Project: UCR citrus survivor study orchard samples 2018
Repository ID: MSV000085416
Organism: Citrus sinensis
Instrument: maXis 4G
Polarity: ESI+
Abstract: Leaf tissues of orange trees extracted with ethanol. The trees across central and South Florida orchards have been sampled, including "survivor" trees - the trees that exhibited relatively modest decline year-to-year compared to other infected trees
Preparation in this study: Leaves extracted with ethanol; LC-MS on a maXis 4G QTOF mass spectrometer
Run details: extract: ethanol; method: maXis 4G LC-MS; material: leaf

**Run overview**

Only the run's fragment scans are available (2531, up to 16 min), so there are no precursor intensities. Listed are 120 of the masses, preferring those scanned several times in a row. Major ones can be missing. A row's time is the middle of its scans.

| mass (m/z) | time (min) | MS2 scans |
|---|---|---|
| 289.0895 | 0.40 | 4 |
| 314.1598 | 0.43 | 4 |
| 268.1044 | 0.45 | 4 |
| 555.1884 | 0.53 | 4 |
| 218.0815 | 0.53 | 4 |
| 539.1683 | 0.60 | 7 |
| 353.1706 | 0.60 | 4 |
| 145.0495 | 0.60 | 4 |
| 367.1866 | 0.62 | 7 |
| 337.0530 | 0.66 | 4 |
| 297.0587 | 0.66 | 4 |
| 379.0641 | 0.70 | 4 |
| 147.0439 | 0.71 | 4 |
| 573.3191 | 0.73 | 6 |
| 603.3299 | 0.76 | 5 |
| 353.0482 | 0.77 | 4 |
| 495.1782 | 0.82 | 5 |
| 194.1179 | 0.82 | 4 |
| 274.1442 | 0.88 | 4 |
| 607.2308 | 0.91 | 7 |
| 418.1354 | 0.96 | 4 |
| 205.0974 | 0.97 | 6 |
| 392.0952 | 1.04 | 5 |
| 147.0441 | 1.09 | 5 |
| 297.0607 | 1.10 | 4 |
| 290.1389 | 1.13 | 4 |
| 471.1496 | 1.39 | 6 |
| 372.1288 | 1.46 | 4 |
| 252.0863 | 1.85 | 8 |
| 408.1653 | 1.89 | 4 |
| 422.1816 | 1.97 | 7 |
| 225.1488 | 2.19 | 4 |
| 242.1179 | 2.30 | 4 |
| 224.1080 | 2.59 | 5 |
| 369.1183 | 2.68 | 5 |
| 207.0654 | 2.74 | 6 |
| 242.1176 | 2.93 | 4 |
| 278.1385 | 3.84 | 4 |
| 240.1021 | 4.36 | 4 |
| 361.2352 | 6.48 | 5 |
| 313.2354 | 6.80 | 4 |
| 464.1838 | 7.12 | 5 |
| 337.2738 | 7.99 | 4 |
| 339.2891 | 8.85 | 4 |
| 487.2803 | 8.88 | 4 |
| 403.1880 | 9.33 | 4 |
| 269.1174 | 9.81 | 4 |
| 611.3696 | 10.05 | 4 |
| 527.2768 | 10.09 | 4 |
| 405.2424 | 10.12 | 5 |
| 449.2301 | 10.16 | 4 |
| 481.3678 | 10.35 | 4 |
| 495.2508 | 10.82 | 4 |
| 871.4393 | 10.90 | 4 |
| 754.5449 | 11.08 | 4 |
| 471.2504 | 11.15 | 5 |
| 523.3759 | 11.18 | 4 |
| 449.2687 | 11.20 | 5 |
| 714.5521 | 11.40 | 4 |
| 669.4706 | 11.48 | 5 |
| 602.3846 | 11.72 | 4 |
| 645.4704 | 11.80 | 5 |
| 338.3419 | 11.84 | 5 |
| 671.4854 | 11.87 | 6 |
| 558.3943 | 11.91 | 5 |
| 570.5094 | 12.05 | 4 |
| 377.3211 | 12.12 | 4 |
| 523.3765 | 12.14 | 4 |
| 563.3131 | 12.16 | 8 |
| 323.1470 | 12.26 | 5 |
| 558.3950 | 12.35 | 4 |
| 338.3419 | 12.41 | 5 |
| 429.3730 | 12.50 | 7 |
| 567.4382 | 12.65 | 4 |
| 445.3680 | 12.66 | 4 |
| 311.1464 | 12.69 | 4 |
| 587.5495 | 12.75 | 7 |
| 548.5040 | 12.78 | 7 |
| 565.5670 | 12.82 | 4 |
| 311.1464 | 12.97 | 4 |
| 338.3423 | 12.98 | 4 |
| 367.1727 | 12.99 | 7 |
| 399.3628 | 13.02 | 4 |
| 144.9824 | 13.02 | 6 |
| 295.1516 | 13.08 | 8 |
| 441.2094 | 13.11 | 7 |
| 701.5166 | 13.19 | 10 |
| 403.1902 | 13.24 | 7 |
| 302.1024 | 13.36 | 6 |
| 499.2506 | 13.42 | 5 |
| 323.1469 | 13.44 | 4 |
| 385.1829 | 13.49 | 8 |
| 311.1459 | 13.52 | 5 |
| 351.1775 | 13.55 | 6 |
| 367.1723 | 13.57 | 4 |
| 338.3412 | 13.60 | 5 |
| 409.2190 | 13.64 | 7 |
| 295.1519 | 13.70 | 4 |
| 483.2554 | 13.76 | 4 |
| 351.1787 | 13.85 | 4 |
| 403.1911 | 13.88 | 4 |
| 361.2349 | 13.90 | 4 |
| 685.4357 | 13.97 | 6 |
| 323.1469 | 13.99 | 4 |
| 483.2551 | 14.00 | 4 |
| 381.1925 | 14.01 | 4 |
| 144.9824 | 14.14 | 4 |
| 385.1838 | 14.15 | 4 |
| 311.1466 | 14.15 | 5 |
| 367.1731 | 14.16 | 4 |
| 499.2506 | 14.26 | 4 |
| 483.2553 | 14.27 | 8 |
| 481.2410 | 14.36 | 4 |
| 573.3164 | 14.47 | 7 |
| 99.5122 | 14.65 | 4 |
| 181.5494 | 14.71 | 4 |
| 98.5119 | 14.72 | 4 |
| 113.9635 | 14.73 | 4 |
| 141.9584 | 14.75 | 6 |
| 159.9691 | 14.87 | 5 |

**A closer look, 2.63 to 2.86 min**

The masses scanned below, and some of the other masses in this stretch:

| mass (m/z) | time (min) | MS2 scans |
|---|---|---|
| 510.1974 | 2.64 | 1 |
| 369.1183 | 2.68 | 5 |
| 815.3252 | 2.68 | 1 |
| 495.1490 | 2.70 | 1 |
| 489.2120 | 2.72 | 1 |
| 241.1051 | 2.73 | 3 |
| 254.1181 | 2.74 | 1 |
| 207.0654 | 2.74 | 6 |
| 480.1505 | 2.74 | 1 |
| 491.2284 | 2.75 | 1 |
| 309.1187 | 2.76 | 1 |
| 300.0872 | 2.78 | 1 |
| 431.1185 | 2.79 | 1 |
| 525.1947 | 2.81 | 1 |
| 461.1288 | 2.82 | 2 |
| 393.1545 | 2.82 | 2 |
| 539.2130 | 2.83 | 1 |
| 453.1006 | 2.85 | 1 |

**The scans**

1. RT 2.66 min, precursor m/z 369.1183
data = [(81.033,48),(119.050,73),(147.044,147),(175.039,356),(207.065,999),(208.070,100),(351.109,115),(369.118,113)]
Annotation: Ion formula C17H21O9+; adduct and structure open. Class: Cinnamic acids and derivatives.
Assigned peaks:
  369.118 C17H21O9+ (precursor)
  351.109 C17H19O8+
  207.065 C11H11O4+
  175.039 C10H7O3+
  147.044 C9H7O2+
  119.050 C8H7O+
  81.033 C5H5O+

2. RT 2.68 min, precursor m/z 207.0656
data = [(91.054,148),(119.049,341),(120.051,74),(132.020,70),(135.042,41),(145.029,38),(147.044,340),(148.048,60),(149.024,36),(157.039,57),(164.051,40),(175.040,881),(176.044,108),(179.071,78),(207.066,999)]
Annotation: Ion formula C11H11O4+; adduct and structure open. Class: Cinnamic acids and derivatives.
Assigned peaks:
  207.066 C11H11O4+ (precursor)
  179.071 C10H11O3+
  175.040 C10H7O3+
  149.024 C8H5O3+
  147.044 C9H7O2+
  145.029 C9H5O2+
  119.049 C8H7O+
  91.054 C7H7+

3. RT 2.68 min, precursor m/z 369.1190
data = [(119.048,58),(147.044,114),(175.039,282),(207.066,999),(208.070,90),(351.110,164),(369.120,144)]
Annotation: Ion formula C17H21O9+; adduct and structure open.
Assigned peaks:
  369.120 C17H21O9+ (precursor)
  351.110 C17H19O8+
  207.066 C11H11O4+
  175.039 C10H7O3+
  147.044 C9H7O2+
  119.048 C8H7O+

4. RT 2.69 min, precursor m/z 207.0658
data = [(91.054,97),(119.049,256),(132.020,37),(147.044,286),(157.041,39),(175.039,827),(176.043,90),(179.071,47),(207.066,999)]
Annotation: Ion formula C11H11O4+; adduct and structure open.
Assigned peaks:
  207.066 C11H11O4+ (precursor)
  179.071 C10H11O3+
  175.039 C10H7O3+
  147.044 C9H7O2+
  119.049 C8H7O+
  91.054 C7H7+

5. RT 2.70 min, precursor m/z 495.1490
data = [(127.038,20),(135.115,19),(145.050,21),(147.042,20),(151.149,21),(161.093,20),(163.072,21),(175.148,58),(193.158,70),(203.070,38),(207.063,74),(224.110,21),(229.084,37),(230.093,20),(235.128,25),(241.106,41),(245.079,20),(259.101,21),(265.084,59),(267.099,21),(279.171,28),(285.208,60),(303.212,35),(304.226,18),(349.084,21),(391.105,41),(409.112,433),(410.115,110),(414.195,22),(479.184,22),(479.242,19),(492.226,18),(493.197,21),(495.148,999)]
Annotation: Best ion formula, uncertain: C21H28NaO12+. This scan alone may not settle the call.
Ranked candidates for C21H28O12 [M+Na]+:
  COc1cc(C=CC(=O)OCC2OC(OC(C)(C)C(=O)O)C(O)C(O)C2O)cc(OC)c1O (14%)
  something else (86%)
Assigned peaks:
  495.148 C21H28NaO12+ (precursor)
  267.099 C15H16NaO3+
  259.101 C8H19O9+
  229.084 C12H14NaO3+
  207.063 C9H12NaO4+
  203.070 C12H11O3+
  193.158 C13H21O+
  175.148 C13H19+
  161.093 C9H14NaO+
  151.149 C11H19+
  147.042 C7H8NaO2+
  145.050 C6H9O4+
  127.038 C6H7O3+

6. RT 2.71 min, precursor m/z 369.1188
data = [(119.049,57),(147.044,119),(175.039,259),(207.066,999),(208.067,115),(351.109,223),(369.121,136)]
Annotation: Ion formula C17H21O9+; adduct and structure open.
Assigned peaks:
  369.121 C17H21O9+ (precursor)
  351.109 C17H19O8+
  207.066 C11H11O4+
  175.039 C10H7O3+
  147.044 C9H7O2+
  119.049 C8H7O+

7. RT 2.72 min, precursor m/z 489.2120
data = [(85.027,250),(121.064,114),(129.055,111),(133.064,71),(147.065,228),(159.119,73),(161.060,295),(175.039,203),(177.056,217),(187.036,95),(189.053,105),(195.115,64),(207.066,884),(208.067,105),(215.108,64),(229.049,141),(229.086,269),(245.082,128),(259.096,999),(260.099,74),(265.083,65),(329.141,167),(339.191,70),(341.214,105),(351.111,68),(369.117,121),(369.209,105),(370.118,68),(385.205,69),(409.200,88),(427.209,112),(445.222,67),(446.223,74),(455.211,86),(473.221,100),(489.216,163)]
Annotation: Best ion formula, uncertain: C26H33O9+.
Assigned peaks:
  489.216 C26H33O9+ (precursor)
  445.222 C25H33O7+
  427.209 C25H31O6+
  409.200 C25H29O5+
  369.117 C17H21O9+
  259.096 C15H15O4+
  245.082 C14H13O4+
  229.086 C14H13O3+
  229.049 C13H9O4+
  215.108 C14H15O2+
  207.066 C11H11O4+
  177.056 C10H9O3+
  175.039 C10H7O3+
  161.060 C10H9O2+
  147.065 C6H11O4+
  133.064 C9H9O+
  129.055 C6H9O3+
  121.064 C8H9O+
  85.027 C4H5O2+

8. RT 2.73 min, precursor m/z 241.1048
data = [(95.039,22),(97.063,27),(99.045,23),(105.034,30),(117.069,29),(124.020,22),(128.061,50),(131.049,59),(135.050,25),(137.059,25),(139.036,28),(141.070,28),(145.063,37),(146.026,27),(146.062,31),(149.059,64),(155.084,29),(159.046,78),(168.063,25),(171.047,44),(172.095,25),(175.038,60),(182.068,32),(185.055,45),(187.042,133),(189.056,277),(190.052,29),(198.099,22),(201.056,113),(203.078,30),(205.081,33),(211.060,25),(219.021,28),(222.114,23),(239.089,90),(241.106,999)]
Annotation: Fragments with one fitting formula: 141.070 C11H9+, 117.069 C9H9+, 99.045 C5H7O2+. No confident formula. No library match.

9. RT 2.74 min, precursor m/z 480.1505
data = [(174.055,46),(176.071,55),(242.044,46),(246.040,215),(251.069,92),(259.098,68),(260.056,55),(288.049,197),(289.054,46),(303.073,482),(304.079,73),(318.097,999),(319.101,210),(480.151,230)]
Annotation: Likely formula C22H25NO11 ([M+H]+, ion C22H26NO11+).
Assigned peaks:
  480.151 C22H26NO11+ (precursor)
  318.097 C16H16NO6+
  288.049 C14H10NO6+
  260.056 C13H10NO5+
  259.098 C15H15O4+
  251.069 C16H11O3+
  246.040 C12H8NO5+
  242.044 C13H8NO4+
  176.071 C10H10NO2+
  174.055 C10H8NO2+

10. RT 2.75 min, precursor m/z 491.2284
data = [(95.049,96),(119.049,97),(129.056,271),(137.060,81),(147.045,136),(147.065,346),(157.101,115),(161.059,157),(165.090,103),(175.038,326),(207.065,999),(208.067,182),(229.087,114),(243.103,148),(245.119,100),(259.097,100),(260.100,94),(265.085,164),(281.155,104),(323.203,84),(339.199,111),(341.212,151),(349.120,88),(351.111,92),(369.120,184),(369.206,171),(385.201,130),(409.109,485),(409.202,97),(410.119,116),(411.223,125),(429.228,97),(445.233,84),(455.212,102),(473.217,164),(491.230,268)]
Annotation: Best ion formula, uncertain: C26H35O9+.
Assigned peaks:
  491.230 C26H35O9+ (precursor)
  473.217 C26H33O8+
  429.228 C25H33O6+
  409.202 C25H29O5+
  385.201 C23H29O5+
  369.206 C23H29O4+
  341.212 C22H29O3+
  323.203 C22H27O2+
  281.155 C19H21O2+
  265.085 C17H13O3+
  259.097 C15H15O4+
  243.103 C15H15O3+
  229.087 C14H13O3+
  207.065 C11H11O4+
  175.038 C10H7O3+
  165.090 C10H13O2+
  161.059 C10H9O2+
  157.101 C12H13+
  147.065 C6H11O4+
  147.045 C9H7O2+
  137.060 C8H9O2+
  119.049 C8H7O+
  95.049 C6H7O+

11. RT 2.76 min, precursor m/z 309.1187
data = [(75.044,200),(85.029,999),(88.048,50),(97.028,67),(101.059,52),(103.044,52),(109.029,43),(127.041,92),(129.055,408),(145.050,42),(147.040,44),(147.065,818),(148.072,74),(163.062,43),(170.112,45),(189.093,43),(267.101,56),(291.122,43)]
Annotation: Best ion formula, uncertain: C12H21O9+.
Ranked candidates for C12H22O10 [M+H-H2O]+:
  Neohesperidose, CC1OC(OC2C(O)OC(CO)C(O)C2O)C(O)C(O)C1O (37%)
  Robinose, CC1OC(OCC2OC(O)C(O)C(O)C2O)C(O)C(O)C1O (13%)
  beta-Fucp-(1->3)-Glcp, CC1OC(OC2C(O)C(O)OC(CO)C2O)C(O)C(O)C1O (7%)
  something else (43%)
Assigned peaks:
  147.065 C6H11O4+
  145.050 C6H9O4+
  129.055 C6H9O3+
  109.029 C6H5O2+
  101.059 C5H9O2+
  97.028 C5H5O2+
  85.029 C4H5O2+
  75.044 C3H7O2+

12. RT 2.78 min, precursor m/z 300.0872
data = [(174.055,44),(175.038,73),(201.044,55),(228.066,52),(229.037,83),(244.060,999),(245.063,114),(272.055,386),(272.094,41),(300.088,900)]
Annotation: Likely formula C16H13NO5 ([M+H]+, ion C16H14NO5+).
Assigned peaks:
  300.088 C16H14NO5+ (precursor)
  272.055 C14H10NO5+
  244.060 C13H10NO4+
  228.066 C13H10NO3+
  175.038 C10H7O3+
  174.055 C10H8NO2+

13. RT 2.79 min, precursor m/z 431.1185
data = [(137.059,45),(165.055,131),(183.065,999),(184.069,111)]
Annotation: Likely formula C18H22O12 ([M+H]+, ion C18H23O12+). Class: Organooxygen compounds.
Assigned peaks:
  183.065 C9H11O4+
  165.055 C9H9O3+
  137.059 C8H9O2+

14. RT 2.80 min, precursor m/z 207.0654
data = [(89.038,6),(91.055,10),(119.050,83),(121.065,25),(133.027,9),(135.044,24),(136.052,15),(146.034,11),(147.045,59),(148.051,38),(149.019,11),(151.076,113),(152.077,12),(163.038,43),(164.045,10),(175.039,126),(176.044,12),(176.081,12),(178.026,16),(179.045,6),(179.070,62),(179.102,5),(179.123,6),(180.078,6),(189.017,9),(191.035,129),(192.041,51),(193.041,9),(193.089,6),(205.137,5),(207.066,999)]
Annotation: Ion formula C11H11O4+; adduct and structure open.
Assigned peaks:
  207.066 C11H11O4+ (precursor)
  191.035 C10H7O4+
  179.070 C10H11O3+
  178.026 C9H6O4+•
  175.039 C10H7O3+
  163.038 C9H7O3+
  151.076 C9H11O2+
  148.051 C9H8O2+•
  147.045 C9H7O2+
  136.052 C8H8O2+•
  135.044 C8H7O2+
  121.065 C8H9O+
  119.050 C8H7O+
  91.055 C7H7+
  89.038 C7H5+

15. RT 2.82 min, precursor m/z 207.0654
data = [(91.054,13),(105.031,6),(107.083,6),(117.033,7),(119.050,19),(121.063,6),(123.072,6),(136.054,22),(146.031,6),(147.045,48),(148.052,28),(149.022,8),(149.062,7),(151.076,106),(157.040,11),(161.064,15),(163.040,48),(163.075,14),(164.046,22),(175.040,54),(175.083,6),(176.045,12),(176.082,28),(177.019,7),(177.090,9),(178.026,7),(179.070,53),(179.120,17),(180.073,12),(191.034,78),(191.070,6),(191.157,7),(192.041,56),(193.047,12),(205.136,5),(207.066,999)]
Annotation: Ion formula C11H11O4+; adduct and structure open.
Assigned peaks:
  207.066 C11H11O4+ (precursor)
  192.041 C10H8O4+•
  191.034 C10H7O4+
  179.070 C10H11O3+
  175.040 C10H7O3+
  163.075 C10H11O2+
  151.076 C9H11O2+
  148.052 C9H8O2+•
  147.045 C9H7O2+
  119.050 C8H7O+
  117.033 C8H5O+
  91.054 C7H7+

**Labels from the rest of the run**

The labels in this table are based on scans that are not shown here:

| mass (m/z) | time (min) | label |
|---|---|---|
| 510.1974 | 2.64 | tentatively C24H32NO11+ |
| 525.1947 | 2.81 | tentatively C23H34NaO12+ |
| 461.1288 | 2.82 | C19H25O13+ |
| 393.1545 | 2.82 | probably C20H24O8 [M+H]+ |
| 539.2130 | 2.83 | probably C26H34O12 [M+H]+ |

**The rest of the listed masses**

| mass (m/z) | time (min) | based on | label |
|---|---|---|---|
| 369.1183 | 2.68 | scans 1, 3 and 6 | C17H21O9+ |
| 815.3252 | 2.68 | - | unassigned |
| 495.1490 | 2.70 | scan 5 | tentatively C21H28NaO12+ |
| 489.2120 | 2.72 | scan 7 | tentatively C26H33O9+ |
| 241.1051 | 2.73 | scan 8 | unassigned |
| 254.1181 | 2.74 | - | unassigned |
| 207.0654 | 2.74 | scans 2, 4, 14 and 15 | C11H11O4+ |
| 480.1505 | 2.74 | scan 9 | probably C22H25NO11 [M+H]+ |
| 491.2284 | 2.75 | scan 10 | tentatively C26H35O9+ |
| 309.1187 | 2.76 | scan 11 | tentatively C12H21O9+ |
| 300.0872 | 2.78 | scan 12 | probably C16H13NO5 [M+H]+ |
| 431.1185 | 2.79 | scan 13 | probably C18H22O12 [M+H]+ |
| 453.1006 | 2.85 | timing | probably [M+Na]+ of the molecule that gives 431.1185 (C18H22O12) |

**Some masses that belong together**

- At 2.79 min, 2 masses probably come from one molecule, C18H22O12: 431.1185 [M+H]+ and 453.1006 [M+Na]+.